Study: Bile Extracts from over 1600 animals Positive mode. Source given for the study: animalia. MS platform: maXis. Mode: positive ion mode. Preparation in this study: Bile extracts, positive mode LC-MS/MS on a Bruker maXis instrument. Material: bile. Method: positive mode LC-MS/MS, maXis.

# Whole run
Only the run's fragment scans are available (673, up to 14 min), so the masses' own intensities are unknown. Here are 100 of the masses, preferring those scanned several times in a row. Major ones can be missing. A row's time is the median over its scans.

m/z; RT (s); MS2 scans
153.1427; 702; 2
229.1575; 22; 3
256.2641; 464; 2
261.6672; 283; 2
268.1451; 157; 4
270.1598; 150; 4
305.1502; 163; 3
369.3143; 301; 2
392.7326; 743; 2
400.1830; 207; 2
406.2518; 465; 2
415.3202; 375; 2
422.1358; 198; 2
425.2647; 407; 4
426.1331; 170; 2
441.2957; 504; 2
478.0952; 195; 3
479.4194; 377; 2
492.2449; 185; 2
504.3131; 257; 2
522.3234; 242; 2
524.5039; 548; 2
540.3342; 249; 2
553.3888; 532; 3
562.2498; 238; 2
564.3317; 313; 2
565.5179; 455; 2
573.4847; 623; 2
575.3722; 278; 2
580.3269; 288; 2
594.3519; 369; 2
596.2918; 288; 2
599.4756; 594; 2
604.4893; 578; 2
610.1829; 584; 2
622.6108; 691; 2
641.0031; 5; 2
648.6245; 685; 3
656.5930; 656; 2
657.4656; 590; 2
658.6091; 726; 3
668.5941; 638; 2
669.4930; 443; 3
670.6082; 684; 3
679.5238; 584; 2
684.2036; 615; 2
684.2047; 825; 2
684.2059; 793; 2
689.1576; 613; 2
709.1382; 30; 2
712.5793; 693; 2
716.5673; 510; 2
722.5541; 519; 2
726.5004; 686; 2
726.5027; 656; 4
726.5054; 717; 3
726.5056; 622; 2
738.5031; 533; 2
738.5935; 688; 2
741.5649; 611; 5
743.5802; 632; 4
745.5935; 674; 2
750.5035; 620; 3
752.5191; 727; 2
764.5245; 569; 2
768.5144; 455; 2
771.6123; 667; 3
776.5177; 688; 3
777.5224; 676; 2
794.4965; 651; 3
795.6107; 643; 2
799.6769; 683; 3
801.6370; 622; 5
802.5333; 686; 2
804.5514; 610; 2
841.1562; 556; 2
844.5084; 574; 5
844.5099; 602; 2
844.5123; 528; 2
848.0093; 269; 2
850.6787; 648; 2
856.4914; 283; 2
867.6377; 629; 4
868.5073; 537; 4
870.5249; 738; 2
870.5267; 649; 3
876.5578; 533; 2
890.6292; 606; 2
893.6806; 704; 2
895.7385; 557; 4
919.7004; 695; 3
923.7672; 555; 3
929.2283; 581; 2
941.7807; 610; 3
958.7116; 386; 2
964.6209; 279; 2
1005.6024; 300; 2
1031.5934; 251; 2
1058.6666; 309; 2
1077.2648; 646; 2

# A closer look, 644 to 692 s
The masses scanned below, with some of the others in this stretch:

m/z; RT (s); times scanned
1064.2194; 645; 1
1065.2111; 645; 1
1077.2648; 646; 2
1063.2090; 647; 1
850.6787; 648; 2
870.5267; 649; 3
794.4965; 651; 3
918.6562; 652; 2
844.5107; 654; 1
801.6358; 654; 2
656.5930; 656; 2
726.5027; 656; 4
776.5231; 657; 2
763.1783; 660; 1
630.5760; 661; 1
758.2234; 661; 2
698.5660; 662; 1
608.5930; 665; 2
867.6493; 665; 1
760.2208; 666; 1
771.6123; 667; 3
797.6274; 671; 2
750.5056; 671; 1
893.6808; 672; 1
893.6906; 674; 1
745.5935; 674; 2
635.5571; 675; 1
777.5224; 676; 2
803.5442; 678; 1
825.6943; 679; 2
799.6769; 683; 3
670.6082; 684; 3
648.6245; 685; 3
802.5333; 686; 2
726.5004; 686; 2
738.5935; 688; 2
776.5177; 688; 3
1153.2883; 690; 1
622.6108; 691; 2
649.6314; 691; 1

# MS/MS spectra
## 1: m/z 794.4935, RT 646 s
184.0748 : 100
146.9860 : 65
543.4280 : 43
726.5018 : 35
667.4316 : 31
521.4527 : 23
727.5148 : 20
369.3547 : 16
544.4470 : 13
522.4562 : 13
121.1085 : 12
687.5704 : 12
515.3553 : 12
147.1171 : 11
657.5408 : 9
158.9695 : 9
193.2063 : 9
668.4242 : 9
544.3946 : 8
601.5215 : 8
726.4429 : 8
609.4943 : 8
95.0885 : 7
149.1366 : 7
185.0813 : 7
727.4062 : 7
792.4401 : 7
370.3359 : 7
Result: Tentatively the lipid PS 37:6 (C43H72NO10P, [M+H]+). Confidence 0.57.
Annotated peaks: 726.4429 C42H65NO7P+; 668.4242 C36H63NO8P+; 667.4316 C37H64O8P+; 657.5408 C42H73O5+; 601.5215 C39H69O4+; 521.4527 C33H61O4+; 185.0813 C9H13O4+; 158.9695 CH4O7P+; 147.1171 C11H15+

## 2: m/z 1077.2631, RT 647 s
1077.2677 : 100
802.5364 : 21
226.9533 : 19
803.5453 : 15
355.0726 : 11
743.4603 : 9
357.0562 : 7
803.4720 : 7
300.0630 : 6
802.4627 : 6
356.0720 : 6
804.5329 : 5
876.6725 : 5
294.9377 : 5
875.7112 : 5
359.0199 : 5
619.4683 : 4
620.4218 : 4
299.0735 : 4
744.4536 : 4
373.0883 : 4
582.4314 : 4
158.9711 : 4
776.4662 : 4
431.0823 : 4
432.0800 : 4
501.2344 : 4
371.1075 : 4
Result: Reads as siloxane background ion. This scan alone may not settle the call. Confidence 0.93.

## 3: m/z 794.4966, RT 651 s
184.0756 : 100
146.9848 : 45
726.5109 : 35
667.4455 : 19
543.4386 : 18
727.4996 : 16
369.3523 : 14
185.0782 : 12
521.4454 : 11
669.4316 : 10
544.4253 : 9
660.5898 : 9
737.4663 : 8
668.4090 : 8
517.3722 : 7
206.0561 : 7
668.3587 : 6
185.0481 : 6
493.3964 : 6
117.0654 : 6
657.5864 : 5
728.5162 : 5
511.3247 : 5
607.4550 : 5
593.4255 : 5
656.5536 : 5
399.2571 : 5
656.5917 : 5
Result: Best ion formula, uncertain: C43H73NO10P+. Confidence 0.56.
Annotated peaks: 668.3587 C34H55NO10P+; 607.4550 C36H63O7+; 543.4386 C35H59O4+; 369.3523 C27H45+; 206.0561 C7H13NO4P+; 146.9848 C4H4O4P+

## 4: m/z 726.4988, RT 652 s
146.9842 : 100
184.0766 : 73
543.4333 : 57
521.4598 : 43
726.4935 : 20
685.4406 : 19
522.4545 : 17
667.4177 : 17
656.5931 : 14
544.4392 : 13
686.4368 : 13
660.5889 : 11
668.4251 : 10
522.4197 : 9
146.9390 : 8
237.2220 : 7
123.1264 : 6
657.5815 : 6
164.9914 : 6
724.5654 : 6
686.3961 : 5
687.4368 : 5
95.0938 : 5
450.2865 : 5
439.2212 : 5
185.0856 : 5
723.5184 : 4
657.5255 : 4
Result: Tentatively the lipid PC 32:4 (C40H72NO8P, [M+H]+). This scan alone may not settle the call. Confidence 0.66.
Annotated peaks: 668.4251 C36H63NO8P+; 439.2212 C23H36O6P+; 237.2220 C16H29O+; 146.9842 C4H4O4P+

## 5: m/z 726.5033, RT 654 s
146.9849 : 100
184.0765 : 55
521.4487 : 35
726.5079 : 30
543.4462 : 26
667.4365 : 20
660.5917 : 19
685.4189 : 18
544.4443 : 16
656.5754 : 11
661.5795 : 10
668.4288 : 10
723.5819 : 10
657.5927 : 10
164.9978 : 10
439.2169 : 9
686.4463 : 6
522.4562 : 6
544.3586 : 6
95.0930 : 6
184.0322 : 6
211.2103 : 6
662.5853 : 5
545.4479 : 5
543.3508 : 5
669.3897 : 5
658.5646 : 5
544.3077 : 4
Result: Likely formula C38H74NO8P ([M+Na]+, ion C38H74NNaO8P+). Confidence 0.79. Class: Glycerophospholipids.
Annotated peaks: 726.5079 precursor; 668.4288 C34H64NNaO8P+; 543.4462 C30H65NaO4P+; 146.9849 C4H4O4P+

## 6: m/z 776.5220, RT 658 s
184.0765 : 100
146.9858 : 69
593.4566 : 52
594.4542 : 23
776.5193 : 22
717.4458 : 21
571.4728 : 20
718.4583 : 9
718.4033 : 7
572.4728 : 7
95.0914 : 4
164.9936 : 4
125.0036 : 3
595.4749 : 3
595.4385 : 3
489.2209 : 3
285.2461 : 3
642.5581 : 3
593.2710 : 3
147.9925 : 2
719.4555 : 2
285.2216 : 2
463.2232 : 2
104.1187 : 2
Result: Composition C42H76NNaO8P+; not identified further. Confidence 0.93. Class: Glycerophospholipids.
Annotated peaks: 776.5193 precursor; 717.4458 C39H67NaO8P+; 572.4728 C31H68NNaO4P+

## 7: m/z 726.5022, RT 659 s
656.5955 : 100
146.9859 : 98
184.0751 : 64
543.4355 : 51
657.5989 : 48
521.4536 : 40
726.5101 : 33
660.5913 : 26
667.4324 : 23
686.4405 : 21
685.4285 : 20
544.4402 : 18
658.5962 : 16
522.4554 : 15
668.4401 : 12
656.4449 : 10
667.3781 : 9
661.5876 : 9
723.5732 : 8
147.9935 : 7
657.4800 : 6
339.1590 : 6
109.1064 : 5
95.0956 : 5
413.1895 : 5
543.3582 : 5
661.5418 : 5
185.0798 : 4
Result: Best ion formula, uncertain: C38H74NNaO8P+. Confidence 0.81. Class: Glycerophospholipids. This scan alone may not settle the call.
Annotated peaks: 726.5101 precursor; 667.4324 C35H65NaO8P+

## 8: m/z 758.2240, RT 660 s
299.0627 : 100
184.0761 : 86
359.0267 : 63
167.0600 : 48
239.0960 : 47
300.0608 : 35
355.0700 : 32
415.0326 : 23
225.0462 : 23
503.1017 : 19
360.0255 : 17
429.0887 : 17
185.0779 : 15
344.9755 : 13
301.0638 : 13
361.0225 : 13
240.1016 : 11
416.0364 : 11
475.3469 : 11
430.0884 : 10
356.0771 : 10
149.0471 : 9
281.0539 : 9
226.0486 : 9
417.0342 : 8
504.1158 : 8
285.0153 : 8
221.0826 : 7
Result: Reads as siloxane background ion. Confidence 0.95.

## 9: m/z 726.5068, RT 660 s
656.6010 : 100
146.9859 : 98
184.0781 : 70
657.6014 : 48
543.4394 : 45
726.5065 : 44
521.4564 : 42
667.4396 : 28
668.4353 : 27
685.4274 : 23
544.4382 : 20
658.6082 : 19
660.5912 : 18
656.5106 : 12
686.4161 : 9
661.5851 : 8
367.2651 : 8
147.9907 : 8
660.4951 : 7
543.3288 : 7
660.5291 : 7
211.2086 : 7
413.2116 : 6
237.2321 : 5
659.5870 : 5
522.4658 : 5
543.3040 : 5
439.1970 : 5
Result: Best ion formula, uncertain: C40H73NO8P+.

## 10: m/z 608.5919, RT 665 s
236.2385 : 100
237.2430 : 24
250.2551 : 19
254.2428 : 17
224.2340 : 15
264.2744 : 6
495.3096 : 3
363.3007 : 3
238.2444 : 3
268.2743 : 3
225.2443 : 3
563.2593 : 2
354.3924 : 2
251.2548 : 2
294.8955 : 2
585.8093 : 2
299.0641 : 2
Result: Tentatively the lipid Cer 39:1;O2 (C39H77NO3, [M+H]+). This scan alone may not settle the call. Confidence 0.53.
Annotated peaks: 236.2385 C16H30N+

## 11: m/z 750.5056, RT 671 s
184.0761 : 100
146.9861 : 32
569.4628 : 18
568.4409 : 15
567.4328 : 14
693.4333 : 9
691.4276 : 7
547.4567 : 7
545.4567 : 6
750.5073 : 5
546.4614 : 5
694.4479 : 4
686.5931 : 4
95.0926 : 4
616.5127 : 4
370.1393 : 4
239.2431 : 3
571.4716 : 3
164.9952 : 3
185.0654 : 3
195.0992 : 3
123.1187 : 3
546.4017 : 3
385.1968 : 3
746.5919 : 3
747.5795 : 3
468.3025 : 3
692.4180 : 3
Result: Likely formula C42H72NO8P ([M+H]+, ion C42H73NO8P+). Confidence 0.84. Class: Glycerophospholipids.
Annotated peaks: 750.5073 precursor; 694.4479 C38H65NO8P+; 691.4276 C39H64O8P+; 545.4567 C35H61O4+

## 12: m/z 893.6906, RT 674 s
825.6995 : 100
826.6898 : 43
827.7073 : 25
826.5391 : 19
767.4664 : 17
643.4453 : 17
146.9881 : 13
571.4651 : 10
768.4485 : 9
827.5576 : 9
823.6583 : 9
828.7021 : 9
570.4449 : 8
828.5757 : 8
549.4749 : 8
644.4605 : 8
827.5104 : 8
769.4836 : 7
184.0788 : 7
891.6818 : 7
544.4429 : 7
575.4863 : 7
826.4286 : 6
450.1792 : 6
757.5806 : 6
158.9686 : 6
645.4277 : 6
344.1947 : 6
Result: Best ion formula, uncertain: C55H98KO6+.
Annotated peaks: 825.6995 C53H93O6+; 823.6583 C51H92KO5+; 571.4651 C39H64K+; 549.4749 C37H66K+; 158.9686 C3H4KO5+

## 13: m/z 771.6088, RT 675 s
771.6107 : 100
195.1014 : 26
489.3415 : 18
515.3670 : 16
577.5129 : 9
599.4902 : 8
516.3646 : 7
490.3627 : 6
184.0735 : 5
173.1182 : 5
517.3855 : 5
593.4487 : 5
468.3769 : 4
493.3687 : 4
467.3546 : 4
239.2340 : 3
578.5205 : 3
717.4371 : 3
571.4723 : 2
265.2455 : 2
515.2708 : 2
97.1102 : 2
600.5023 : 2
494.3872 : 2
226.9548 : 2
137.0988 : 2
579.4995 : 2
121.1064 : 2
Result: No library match. No confident formula.

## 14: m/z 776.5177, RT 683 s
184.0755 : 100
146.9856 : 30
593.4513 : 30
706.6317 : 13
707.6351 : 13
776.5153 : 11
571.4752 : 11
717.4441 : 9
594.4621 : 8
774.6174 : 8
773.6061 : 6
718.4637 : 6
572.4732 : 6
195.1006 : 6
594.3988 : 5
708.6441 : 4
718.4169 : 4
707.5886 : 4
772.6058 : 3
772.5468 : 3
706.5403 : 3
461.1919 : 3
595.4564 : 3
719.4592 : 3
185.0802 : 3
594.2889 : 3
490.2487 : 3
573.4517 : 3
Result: Best ion formula, uncertain: C42H76NNaO8P+. Confidence 0.75. Class: Glycerophospholipids.
Annotated peaks: 776.5153 precursor; 717.4441 C39H67NaO8P+; 572.4732 C31H68NNaO4P+; 571.4752 C37H63O4+

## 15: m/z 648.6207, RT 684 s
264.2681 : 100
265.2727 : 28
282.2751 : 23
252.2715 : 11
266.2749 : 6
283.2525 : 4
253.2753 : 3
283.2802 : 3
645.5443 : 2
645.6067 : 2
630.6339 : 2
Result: Tentatively the lipid Cer 42:2;O2 (C42H81NO3, [M+H]+). This scan alone may not settle the call. Confidence 0.67.
Annotated peaks: 264.2681 C18H34N+

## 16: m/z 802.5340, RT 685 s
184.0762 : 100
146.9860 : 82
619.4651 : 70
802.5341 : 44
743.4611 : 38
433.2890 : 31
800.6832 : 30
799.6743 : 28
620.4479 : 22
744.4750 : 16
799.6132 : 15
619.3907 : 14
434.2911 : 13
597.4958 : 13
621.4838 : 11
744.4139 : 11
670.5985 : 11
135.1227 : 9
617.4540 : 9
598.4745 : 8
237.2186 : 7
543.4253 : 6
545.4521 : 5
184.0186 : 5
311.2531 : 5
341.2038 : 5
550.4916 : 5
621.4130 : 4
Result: Probably PC 38:8, C46H76NO8P, as [M+H]+. Confidence 0.76.
Annotated peaks: 802.5341 precursor; 743.4611 C43H68O8P+; 550.4916 C31H69NO4P+; 237.2186 C16H29O+

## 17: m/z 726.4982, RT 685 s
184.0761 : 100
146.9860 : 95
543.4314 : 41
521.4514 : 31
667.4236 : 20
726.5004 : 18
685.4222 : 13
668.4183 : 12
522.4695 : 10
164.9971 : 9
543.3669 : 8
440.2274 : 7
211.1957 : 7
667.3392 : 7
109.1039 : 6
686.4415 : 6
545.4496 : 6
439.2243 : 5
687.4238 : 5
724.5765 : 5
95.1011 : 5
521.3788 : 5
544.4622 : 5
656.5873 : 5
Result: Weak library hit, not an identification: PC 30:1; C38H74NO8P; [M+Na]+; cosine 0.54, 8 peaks. No confident formula. Neutral losses: C3H9N to 667.4236.

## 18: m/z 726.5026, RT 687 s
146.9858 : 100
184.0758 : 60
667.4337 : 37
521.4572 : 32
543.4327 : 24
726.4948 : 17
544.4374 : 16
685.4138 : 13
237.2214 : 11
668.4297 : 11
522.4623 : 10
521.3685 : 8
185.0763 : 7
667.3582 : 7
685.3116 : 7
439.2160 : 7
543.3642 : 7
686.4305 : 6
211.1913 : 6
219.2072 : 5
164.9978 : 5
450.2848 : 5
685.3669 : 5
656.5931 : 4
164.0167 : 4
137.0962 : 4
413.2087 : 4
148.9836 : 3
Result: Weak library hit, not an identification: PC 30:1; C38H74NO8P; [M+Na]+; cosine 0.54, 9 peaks. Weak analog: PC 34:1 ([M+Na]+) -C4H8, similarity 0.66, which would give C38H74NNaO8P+. No confident formula. Neutral losses: C3H9N to 667.4337.

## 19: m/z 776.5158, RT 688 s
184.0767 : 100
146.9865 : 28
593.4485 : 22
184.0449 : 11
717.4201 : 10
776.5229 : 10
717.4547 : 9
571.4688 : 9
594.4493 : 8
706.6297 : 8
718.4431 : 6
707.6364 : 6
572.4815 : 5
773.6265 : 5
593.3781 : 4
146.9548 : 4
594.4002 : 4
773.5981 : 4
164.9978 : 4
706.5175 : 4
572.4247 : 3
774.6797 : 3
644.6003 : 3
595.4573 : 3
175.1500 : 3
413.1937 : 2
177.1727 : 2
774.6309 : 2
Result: Best ion formula, uncertain: C42H76NNaO8P+. Confidence 0.75. Class: Glycerophospholipids.
Annotated peaks: 776.5229 precursor; 718.4431 C38H66NNaO8P+

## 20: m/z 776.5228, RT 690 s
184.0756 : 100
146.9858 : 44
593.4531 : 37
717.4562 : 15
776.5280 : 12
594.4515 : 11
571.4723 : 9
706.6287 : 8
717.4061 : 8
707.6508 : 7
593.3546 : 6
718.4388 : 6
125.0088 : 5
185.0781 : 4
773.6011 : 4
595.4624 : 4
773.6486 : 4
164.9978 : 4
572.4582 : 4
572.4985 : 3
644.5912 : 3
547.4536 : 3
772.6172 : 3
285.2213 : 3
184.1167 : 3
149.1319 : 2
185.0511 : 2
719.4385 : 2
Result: Best ion formula, uncertain: C42H76NNaO8P+. Confidence 0.82. Class: Glycerophospholipids.
Annotated peaks: 776.5280 precursor; 718.4388 C38H66NNaO8P+

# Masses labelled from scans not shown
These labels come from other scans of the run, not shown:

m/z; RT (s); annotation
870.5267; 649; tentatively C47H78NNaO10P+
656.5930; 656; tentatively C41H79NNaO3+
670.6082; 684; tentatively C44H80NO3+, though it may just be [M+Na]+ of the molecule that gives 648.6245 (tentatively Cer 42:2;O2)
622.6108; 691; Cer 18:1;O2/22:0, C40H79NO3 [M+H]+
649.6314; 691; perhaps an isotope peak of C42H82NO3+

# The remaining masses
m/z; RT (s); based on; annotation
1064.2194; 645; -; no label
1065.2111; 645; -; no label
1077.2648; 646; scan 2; probably a siloxane background ion
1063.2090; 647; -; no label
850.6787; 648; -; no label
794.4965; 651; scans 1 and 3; tentatively PS 37:6, C43H72NO10P [M+H]+
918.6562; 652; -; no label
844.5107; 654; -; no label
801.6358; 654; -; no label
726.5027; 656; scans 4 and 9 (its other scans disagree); tentatively PC 32:4, C40H72NO8P [M+H]+
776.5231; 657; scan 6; C42H76NNaO8P+
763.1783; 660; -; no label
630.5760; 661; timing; probably [M+Na]+ of the molecule that gives 608.5930 (tentatively Cer 39:1;O2)
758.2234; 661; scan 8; probably a siloxane background ion
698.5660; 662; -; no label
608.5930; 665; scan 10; tentatively Cer 39:1;O2, C39H77NO3 [M+H]+
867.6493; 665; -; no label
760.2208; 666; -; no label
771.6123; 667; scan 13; no label
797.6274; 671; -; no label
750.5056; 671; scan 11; probably C42H72NO8P [M+H]+
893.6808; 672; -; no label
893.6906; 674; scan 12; tentatively C55H98KO6+
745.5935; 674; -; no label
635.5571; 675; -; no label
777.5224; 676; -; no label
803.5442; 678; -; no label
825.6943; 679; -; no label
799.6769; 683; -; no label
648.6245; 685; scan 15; tentatively Cer 42:2;O2, C42H81NO3 [M+H]+
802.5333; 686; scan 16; likely PC 38:8, C46H76NO8P [M+H]+
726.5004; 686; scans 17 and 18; no label
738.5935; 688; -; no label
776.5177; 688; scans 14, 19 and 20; tentatively C42H76NNaO8P+
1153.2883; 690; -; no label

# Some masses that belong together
- At 665 s, 2 masses probably come from one molecule, tentatively Cer 39:1;O2 (C39H77NO3): 608.5930 [M+H]+ and 630.5760 [M+Na]+.